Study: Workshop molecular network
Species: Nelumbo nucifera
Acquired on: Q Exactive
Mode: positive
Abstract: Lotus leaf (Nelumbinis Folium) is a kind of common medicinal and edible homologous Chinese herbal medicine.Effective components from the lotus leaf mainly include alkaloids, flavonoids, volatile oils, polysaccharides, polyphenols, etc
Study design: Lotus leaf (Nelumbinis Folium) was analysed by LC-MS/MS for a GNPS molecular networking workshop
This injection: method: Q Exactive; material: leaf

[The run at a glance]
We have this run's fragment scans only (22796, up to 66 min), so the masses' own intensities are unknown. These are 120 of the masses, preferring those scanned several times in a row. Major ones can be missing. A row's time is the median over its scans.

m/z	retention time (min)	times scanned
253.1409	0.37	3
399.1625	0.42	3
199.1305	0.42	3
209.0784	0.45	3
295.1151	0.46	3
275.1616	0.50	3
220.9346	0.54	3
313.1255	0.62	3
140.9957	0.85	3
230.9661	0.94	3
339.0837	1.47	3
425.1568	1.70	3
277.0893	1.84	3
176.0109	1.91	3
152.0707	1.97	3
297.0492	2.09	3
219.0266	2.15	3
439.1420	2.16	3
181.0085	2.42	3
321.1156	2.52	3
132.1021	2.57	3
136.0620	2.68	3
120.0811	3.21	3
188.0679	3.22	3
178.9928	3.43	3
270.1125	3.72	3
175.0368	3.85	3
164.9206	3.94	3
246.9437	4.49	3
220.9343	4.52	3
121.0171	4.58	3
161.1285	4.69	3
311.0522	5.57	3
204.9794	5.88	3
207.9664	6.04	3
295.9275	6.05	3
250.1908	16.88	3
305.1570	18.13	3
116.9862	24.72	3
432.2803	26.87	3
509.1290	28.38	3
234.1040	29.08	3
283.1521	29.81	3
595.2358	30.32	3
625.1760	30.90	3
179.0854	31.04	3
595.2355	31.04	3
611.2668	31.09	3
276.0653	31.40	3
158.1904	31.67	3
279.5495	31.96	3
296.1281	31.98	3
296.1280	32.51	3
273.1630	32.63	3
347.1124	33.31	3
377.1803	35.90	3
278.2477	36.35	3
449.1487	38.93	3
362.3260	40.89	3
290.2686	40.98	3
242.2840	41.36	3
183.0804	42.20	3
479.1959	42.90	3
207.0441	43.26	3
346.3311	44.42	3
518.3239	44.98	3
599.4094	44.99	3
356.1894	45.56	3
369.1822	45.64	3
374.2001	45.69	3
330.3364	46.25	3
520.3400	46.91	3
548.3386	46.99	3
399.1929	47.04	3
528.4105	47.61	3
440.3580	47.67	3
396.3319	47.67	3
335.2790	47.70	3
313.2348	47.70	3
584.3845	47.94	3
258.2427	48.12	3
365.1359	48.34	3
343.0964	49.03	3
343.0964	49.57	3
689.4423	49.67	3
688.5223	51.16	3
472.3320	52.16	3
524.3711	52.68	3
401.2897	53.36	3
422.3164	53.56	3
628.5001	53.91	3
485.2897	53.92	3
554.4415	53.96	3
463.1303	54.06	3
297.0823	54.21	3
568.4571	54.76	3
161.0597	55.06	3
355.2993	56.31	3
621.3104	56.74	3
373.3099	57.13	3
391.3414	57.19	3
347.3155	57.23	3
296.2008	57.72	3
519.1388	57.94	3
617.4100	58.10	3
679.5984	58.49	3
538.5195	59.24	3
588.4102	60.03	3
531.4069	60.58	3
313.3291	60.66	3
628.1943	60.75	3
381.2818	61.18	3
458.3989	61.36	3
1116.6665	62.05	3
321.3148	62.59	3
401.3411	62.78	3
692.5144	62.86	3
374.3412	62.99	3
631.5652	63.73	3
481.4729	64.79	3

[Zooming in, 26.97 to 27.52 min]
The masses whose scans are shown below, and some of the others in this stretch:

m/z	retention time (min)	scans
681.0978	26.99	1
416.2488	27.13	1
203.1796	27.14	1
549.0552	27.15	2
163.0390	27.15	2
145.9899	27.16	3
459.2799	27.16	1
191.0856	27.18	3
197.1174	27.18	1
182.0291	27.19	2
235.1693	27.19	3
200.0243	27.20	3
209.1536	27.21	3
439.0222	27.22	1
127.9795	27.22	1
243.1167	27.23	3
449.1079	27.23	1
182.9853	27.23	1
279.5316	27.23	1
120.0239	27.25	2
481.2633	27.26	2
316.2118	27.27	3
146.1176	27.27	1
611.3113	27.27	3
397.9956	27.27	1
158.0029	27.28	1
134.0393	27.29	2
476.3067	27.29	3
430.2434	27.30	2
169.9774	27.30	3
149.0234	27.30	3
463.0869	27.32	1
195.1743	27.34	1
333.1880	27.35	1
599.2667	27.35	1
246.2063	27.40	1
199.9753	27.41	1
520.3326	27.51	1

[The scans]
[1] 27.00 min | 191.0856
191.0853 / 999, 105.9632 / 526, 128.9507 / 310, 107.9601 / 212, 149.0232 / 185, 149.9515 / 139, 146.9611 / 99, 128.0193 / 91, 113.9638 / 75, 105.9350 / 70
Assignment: Ion formula probably C15H11+. Possibly formed in the source. Some main peaks are unassigned, so the spectrum may be mixed.

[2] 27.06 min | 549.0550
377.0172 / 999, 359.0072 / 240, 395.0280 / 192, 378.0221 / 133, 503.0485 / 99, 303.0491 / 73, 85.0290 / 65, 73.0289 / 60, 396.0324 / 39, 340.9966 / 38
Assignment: Small ions: 85.0290 C4H5O2+, 73.0289 C3H5O2+. No formula scored well. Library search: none.

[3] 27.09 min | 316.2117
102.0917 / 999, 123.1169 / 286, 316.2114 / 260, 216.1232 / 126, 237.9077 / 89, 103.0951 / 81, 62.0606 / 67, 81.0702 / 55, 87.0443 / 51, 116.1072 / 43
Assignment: [M+H]+ of C16H29NO5; a weak lead is COC(=O)CCC(=O)OCCN1C(C)(C)CC(O)CC1(C)C or something close to it.
Candidates for C16H29NO5 [M+H]+, with the chance of each:
  COC(=O)CCC(=O)OCCN1C(C)(C)CC(O)CC1(C)C 0.16
  C=C(CC(=O)OC)OOCCN1C(C)(C)CC(O)CC1(C)C 0.06
  COC(=O)CCC(=O)OCCN1C(C)(C)CCC(O)C1(C)C 0.05
  COC(=O)CCC(=O)OC1CC(C)(C)N(CCO)C(C)(C)C1 (in silico) 0.03
  something else 0.70
Fragment ions:
  62.0606 C2H8NO+
  81.0702 C6H9+
  87.0443 C4H7O2+
  102.0917 C5H12NO+
  116.1072 C6H14NO+
  123.1169 C9H15+
  216.1232 C10H18NO4+
  316.2114 C16H30NO5+ (precursor)

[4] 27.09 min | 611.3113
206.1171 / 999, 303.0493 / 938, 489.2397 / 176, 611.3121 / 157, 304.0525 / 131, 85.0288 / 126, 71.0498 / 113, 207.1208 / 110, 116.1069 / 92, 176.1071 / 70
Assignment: C37H43N2O6+; most likely C37H42N2O6 as [M+H]+. No structure assigned. Likely class: Isoquinolines and derivatives.
Candidates for C37H42N2O6 [M+H]+, with the chance of each:
  Liensinine, COc1cc2c(cc1OC)C(Cc1ccc(O)c(Oc3cc4c(cc3OC)CCN(C)C4Cc3ccc(O)cc3)c1)N(C)CC2 0.16
  COc1cc2c(cc1OC)C(Cc1ccc(Oc3c(OC)cc4c(c3O)C(Cc3ccc(O)cc3)N(C)CC4)cc1)N(C)CC2 (in silico) 0.04
  something else 0.80
Fragment ions:
  71.0498 C4H7O+
  85.0288 C4H5O2+
  116.1069 C6H14NO+
  176.1071 C11H14NO+
  206.1171 C12H16NO2+
  489.2397 C29H33N2O5+
  611.3121 C37H43N2O6+ (precursor)

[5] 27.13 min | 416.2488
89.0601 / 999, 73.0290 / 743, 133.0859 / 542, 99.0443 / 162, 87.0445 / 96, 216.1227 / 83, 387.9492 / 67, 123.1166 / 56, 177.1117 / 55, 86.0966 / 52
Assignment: C17H38NO10+; most likely C17H34O10 as [M+NH4]+. No structure assigned. Likely class: Carboxylic acids and derivatives.
Candidates for C17H34O10 [M+NH4]+, with the chance of each:
  O=COCCOCCOCCOCCOCCOCCOCCOCCO (in silico) 0.21
  something else 0.79
Fragment ions:
  73.0290 C3H5O2+
  87.0445 C4H7O2+
  89.0601 C4H9O2+
  99.0443 C5H7O2+
  123.1166 C9H15+
  133.0859 C6H13O3+
  177.1117 C8H17O4+
  216.1227 C10H18NO4+

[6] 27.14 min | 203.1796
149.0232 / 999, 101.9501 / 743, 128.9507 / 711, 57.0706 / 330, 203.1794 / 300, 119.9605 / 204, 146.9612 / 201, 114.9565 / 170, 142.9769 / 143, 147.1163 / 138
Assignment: Ion formula probably C15H23+. Some main peaks are unassigned, so the spectrum may be mixed.

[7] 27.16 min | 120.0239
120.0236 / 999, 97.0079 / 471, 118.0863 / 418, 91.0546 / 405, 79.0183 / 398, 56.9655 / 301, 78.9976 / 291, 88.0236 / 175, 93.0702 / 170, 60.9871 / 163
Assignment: No formula scored well. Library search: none.

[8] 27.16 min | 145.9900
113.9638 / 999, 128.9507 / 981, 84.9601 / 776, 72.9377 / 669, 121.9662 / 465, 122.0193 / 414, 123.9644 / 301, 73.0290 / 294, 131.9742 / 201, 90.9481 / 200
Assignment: Reads as inorganic or metal-containing ion.

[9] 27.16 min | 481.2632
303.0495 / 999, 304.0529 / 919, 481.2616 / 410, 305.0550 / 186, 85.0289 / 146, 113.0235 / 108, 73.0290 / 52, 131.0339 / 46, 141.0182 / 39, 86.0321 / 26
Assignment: Composition C20H42NaO11+; not identified further. Another ion of the same compound would help confirm this. Some main peaks are unassigned, so the spectrum may be mixed.

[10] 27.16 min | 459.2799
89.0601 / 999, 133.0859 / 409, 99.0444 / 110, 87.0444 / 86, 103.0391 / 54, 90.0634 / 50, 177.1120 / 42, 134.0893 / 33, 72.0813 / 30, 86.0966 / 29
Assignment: Likely decaethylene glycol, OCCOCCOCCOCCOCCOCCOCCOCCOCCOCCO (C20H42O11, [M+H]+). Likely class: Organooxygen compounds.
Candidates for C20H42O11 [M+H]+, with the chance of each:
  decaethylene glycol, OCCOCCOCCOCCOCCOCCOCCOCCOCCOCCO 0.88
  something else 0.12
Fragment ions:
  87.0444 C4H7O2+
  89.0601 C4H9O2+ (piece *CCOCCO)
  99.0444 C5H7O2+
  103.0391 C4H7O3+
  133.0859 C6H13O3+ (piece *CCOCCOCCO)
  177.1120 C8H17O4+ (piece *CCOCCOCCOCCO)

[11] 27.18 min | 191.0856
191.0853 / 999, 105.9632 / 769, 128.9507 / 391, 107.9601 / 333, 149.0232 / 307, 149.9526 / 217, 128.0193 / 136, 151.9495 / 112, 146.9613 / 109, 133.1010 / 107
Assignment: Ion formula probably C15H11+. Possibly formed in the source. Some main peaks are unassigned, so the spectrum may be mixed.

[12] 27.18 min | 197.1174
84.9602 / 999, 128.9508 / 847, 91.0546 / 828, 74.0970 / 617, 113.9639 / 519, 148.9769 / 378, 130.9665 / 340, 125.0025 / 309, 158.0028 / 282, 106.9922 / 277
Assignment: Small ions: 91.0546 C7H7+, 74.0970 C4H12N+. Possible markers: 91.0546 (benzyl or tropylium). No formula scored well. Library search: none.

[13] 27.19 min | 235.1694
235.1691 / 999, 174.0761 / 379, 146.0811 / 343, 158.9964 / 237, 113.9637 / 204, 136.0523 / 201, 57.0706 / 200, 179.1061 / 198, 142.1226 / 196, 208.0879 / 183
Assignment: C15H23O2+; most likely C15H22O2 as [M+H]+. No structure assigned.

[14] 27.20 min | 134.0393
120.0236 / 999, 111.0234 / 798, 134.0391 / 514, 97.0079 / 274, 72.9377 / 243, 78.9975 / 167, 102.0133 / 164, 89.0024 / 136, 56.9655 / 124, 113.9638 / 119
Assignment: Neutral losses: CH4O to 102.0133. No formula scored well. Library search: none.

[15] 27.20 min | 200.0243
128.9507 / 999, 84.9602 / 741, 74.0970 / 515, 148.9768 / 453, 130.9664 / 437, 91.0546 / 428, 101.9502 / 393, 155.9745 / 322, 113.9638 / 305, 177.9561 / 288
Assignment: Reads as inorganic or metal-containing ion.

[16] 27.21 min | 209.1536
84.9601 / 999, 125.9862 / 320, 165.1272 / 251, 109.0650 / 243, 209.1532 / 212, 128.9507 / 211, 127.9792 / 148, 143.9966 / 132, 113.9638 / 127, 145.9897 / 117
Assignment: Ion formula probably C13H21O2+. Some main peaks are unassigned, so the spectrum may be mixed.

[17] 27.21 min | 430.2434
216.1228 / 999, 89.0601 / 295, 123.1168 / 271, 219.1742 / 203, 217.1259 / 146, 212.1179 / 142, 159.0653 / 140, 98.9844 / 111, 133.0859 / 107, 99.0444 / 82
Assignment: Ion formula probably C21H36NO8+.
Candidates for C21H35NO8 [M+H]+, with the chance of each:
  COC(=O)CCC(=O)OCCN1C(C)(C)CC(OC(=O)CCC(=O)OC)CC1(C)C 0.30
  something else 0.70
Fragment ions:
  89.0601 C4H9O2+
  99.0444 C5H7O2+
  123.1168 C9H15+
  133.0859 C6H13O3+
  159.0653 C7H11O4+
  216.1228 C10H18NO4+
  219.1742 C15H23O+

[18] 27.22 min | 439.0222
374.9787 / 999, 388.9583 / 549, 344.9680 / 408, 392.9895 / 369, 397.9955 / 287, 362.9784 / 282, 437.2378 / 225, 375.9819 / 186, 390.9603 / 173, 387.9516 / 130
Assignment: Reads as inorganic or metal-containing ion.

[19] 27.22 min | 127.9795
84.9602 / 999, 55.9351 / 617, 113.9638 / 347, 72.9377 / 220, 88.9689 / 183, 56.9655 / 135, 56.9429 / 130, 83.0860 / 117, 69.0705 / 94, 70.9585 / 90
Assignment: Reads as inorganic or metal-containing ion.

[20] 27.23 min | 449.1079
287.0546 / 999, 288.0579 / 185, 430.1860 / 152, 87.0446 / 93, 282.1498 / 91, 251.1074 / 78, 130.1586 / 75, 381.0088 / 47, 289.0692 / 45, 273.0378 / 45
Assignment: Composition C21H21O11+; not identified further. Likely class: Flavonoids.
Fragment ions:
  87.0446 C4H7O2+
  251.1074 C17H15O2+
  287.0546 C15H11O6+

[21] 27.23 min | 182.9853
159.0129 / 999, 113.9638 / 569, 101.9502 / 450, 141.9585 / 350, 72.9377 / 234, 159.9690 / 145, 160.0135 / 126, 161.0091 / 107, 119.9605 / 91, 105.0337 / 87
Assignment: Reads as inorganic or metal-containing ion.

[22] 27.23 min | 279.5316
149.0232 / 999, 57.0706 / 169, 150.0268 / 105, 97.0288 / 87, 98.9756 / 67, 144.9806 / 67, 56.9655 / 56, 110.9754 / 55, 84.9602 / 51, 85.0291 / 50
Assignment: No formula scored well. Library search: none.

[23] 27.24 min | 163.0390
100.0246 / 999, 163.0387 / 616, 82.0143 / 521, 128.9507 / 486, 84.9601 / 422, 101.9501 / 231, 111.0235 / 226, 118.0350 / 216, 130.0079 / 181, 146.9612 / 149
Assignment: Ion formula probably C9H7O3+. Possibly formed in the source. Some main peaks are unassigned, so the spectrum may be mixed.

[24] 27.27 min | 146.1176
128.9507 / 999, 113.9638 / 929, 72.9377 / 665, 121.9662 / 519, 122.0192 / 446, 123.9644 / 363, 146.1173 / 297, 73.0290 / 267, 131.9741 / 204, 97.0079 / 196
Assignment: Ion formula probably C7H16NO2+. Some main peaks are unassigned, so the spectrum may be mixed.

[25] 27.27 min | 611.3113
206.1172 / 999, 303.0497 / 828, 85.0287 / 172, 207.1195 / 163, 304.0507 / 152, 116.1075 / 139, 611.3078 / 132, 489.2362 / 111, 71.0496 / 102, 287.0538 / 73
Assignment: C37H43N2O6+; most likely C37H42N2O6 as [M+H]+. No structure assigned. Likely class: Isoquinolines and derivatives.
Candidates for C37H42N2O6 [M+H]+, with the chance of each:
  Liensinine, COc1cc2c(cc1OC)C(Cc1ccc(O)c(Oc3cc4c(cc3OC)CCN(C)C4Cc3ccc(O)cc3)c1)N(C)CC2 0.16
  COc1cc2c(cc1OC)C(Cc1ccc(Oc3c(OC)cc4c(c3O)C(Cc3ccc(O)cc3)N(C)CC4)cc1)N(C)CC2 (in silico) 0.04
  something else 0.80
Fragment ions:
  71.0496 C4H7O+
  85.0287 C4H5O2+
  116.1075 C6H14NO+
  206.1172 C12H16NO2+
  611.3078 C37H43N2O6+ (precursor)

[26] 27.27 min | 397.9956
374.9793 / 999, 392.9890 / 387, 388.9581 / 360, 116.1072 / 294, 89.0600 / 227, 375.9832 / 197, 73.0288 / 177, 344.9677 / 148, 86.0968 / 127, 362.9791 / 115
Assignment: Reads as inorganic or metal-containing ion.

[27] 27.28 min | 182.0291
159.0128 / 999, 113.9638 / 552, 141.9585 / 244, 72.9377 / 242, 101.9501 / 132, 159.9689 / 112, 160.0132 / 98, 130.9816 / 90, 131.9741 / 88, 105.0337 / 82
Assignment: Reads as inorganic or metal-containing ion.

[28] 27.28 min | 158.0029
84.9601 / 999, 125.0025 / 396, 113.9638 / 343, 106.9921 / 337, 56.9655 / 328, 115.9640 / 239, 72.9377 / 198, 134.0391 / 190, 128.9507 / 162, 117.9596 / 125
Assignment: Reads as inorganic or metal-containing ion.

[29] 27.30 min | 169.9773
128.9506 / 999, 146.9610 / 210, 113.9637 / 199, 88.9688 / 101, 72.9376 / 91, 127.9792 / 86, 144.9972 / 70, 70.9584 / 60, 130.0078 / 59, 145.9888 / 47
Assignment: Reads as inorganic or metal-containing ion.

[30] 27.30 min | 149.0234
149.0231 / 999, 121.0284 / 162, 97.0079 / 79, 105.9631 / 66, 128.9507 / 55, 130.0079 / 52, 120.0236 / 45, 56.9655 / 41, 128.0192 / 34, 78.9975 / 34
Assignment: Ion formula probably C8H5O3+.

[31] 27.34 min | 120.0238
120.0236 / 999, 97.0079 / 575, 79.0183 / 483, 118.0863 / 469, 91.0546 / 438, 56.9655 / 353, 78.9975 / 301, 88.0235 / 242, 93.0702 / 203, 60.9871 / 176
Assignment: No formula scored well. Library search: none.

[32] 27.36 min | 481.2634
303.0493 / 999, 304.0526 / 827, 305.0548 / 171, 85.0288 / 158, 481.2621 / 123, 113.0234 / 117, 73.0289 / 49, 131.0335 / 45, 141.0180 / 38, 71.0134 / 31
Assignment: Small ions: 113.0234 C5H5O3+, 85.0288 C4H5O2+. No formula scored well. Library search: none.

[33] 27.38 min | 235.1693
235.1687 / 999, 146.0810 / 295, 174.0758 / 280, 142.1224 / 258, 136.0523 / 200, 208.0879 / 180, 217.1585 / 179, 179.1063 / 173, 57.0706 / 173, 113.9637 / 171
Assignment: C15H23O2+; most likely C15H22O2 as [M+H]+. No structure assigned.
Fragment ions:
  57.0706 C4H9+
  136.0523 C8H8O2+•
  179.1063 C11H15O2+
  217.1585 C15H21O+
  235.1687 C15H23O2+ (precursor)

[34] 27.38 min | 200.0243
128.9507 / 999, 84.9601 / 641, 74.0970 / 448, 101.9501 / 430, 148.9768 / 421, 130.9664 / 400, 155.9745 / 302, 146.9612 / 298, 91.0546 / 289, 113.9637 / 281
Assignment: Reads as inorganic or metal-containing ion.

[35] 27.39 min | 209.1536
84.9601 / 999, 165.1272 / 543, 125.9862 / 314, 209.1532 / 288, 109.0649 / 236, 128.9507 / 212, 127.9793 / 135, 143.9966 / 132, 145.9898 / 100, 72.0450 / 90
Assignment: Ion formula probably C13H21O2+. Some main peaks are unassigned, so the spectrum may be mixed.

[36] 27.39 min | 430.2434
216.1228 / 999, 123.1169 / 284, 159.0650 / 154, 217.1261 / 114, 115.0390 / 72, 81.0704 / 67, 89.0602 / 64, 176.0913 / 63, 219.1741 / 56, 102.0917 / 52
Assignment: Likely COC(=O)CCC(=O)OCCN1C(C)(C)CC(OC(=O)CCC(=O)OC)CC1(C)C (C21H35NO8, [M+H]+). Likely class: Carboxylic acids and derivatives.
Candidates for C21H35NO8 [M+H]+, with the chance of each:
  COC(=O)CCC(=O)OCCN1C(C)(C)CC(OC(=O)CCC(=O)OC)CC1(C)C 0.77
  something else 0.23
Fragment ions:
  81.0704 C6H9+
  89.0602 C4H9O2+ (piece *CCC(=O)OC)
  102.0917 C5H12NO+
  115.0390 C5H7O3+ (piece *C(=O)CCC(=O)OC)
  123.1169 C9H15+
  159.0650 C7H11O4+ (piece *CCOC(=O)CCC(=O)OC)
  176.0913 C7H14NO4+
  216.1228 C10H18NO4+
  219.1741 C15H23O+

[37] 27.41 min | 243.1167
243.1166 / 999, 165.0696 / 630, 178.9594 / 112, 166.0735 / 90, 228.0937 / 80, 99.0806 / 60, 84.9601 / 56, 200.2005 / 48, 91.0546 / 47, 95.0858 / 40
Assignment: Composition C19H15+; not identified further.
Fragment ions:
  91.0546 C7H7+
  165.0696 C13H9+
  228.0937 C18H12+•
  243.1166 C19H15+ (precursor)

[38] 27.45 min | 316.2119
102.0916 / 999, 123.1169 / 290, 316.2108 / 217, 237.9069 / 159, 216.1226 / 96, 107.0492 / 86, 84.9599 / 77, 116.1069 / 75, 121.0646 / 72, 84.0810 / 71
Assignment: C16H30NO5+; most likely C16H29NO5 as [M+H]+. No structure assigned.
Candidates for C16H29NO5 [M+H]+, with the chance of each:
  COC(=O)CCC(=O)OCCN1C(C)(C)CC(O)CC1(C)C 0.18
  something else 0.82
Fragment ions:
  84.0810 C5H10N+
  102.0916 C5H12NO+
  107.0492 C7H7O+
  116.1069 C6H14NO+
  121.0646 C8H9O+
  123.1169 C9H15+
  216.1226 C10H18NO4+
  316.2108 C16H30NO5+ (precursor)

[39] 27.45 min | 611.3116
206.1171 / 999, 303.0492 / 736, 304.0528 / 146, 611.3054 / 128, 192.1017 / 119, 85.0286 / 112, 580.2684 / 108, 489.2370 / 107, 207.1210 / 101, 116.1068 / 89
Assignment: C37H43N2O6+; most likely C37H42N2O6 as [M+H]+. No structure assigned. Likely class: Isoquinolines and derivatives.
Candidates for C37H42N2O6 [M+H]+, with the chance of each:
  Liensinine, COc1cc2c(cc1OC)C(Cc1ccc(O)c(Oc3cc4c(cc3OC)CCN(C)C4Cc3ccc(O)cc3)c1)N(C)CC2 0.16
  COc1cc2c(cc1OC)C(Cc1ccc(Oc3c(OC)cc4c(c3O)C(Cc3ccc(O)cc3)N(C)CC4)cc1)N(C)CC2 (in silico) 0.04
  something else 0.80
Fragment ions:
  85.0286 C4H5O2+
  116.1068 C6H14NO+
  192.1017 C11H14NO2+
  206.1171 C12H16NO2+
  580.2684 C36H38NO6+
  611.3054 C37H43N2O6+ (precursor)

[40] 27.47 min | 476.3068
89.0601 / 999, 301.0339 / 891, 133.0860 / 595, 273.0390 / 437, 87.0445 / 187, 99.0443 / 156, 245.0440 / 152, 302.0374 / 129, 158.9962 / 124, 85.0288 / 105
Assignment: Likely decaethylene glycol, OCCOCCOCCOCCOCCOCCOCCOCCOCCOCCO (C20H42O11, [M+NH4]+). Likely class: Organooxygen compounds.
Candidates for C20H42O11 [M+NH4]+, with the chance of each:
  decaethylene glycol, OCCOCCOCCOCCOCCOCCOCCOCCOCCOCCO 0.83
  something else 0.17
Fragment ions:
  85.0288 C4H5O2+
  87.0445 C4H7O2+
  89.0601 C4H9O2+ (piece *CCOCCO)
  99.0443 C5H7O2+
  133.0860 C6H13O3+ (piece *CCOCCOCCO)

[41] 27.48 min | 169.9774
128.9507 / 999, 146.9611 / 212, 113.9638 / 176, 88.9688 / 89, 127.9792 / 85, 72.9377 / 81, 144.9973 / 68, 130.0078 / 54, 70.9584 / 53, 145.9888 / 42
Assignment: Reads as inorganic or metal-containing ion.

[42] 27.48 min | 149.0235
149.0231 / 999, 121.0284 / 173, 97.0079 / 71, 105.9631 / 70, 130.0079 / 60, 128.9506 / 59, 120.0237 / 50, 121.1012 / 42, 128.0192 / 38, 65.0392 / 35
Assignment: Composition C8H5O3+; not identified further.

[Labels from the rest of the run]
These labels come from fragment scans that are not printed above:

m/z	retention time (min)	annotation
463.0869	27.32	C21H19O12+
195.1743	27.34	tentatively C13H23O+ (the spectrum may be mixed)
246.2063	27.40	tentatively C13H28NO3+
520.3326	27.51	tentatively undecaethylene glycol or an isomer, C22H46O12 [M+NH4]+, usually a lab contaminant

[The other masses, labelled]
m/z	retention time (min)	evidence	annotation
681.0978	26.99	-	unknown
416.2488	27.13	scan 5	probably C17H34O10 [M+NH4]+
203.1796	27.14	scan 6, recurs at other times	tentatively C15H23+ (the spectrum may be mixed) (perhaps background, or a peak's tail)
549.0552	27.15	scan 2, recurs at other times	unknown (perhaps background, or a peak's tail)
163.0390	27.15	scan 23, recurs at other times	tentatively C9H7O3+ (the spectrum may be mixed) (perhaps background, or a peak's tail)
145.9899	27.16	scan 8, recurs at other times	probably an inorganic or metal-containing ion (perhaps background, or a peak's tail)
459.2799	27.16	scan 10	likely decaethylene glycol, C20H42O11 [M+H]+, usually a lab contaminant
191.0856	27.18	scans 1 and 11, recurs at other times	tentatively C15H11+ (the spectrum may be mixed) (perhaps background, or a peak's tail)
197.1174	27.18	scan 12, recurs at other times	unknown (perhaps background, or a peak's tail)
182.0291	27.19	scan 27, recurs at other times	probably an inorganic or metal-containing ion (perhaps background, or a peak's tail)
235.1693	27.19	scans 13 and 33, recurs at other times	probably C15H22O2 [M+H]+ (perhaps background, or a peak's tail)
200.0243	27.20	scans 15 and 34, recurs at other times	probably an inorganic or metal-containing ion (perhaps background, or a peak's tail)
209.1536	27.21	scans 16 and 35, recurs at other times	tentatively C13H21O2+ (the spectrum may be mixed) (perhaps background, or a peak's tail)
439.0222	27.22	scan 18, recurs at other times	probably an inorganic or metal-containing ion (perhaps background, or a peak's tail)
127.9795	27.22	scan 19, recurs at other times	probably an inorganic or metal-containing ion (perhaps background, or a peak's tail)
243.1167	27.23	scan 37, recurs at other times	C19H15+ (perhaps background, or a peak's tail)
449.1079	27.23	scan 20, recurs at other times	C21H21O11+ (perhaps background, or a peak's tail)
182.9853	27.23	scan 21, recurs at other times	probably an inorganic or metal-containing ion (perhaps background, or a peak's tail)
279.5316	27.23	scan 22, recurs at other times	unknown (perhaps background, or a peak's tail)
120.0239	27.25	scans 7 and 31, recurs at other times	unknown (perhaps background, or a peak's tail)
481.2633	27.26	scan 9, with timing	probably [M+Na]+ of the molecule that gives 476.3067 (likely decaethylene glycol), usually a lab contaminant
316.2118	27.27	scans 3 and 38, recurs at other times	tentatively COC(=O)CCC(=O)OCCN1C(C)(C)CC(O)CC1(C)C or an isomer, C16H29NO5 [M+H]+, usually a lab contaminant (perhaps background, or a peak's tail)
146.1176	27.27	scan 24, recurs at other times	tentatively C7H16NO2+ (the spectrum may be mixed) (perhaps background, or a peak's tail)
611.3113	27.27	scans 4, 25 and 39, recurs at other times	probably C37H42N2O6 [M+H]+ (perhaps background, or a peak's tail)
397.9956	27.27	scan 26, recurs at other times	probably an inorganic or metal-containing ion (perhaps background, or a peak's tail)
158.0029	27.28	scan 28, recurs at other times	probably an inorganic or metal-containing ion (perhaps background, or a peak's tail)
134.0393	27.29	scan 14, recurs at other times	unknown (perhaps background, or a peak's tail)
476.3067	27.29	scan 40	likely decaethylene glycol, C20H42O11 [M+NH4]+, usually a lab contaminant
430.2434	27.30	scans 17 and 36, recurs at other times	likely COC(=O)CCC(=O)OCCN1C(C)(C)CC(OC(=O)CCC(=O)OC)CC1(C)C, C21H35NO8 [M+H]+, usually a lab contaminant (perhaps background, or a peak's tail)
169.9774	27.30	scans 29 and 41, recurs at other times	probably an inorganic or metal-containing ion (perhaps background, or a peak's tail)
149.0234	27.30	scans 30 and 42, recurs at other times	tentatively C8H5O3+ (perhaps background, or a peak's tail)
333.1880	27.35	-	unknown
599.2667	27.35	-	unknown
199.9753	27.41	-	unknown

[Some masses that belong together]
- At 27.29 min, 2 masses probably come from one molecule, likely decaethylene glycol (C20H42O11), usually a lab contaminant: 476.3067 [M+NH4]+ and 481.2633 [M+Na]+.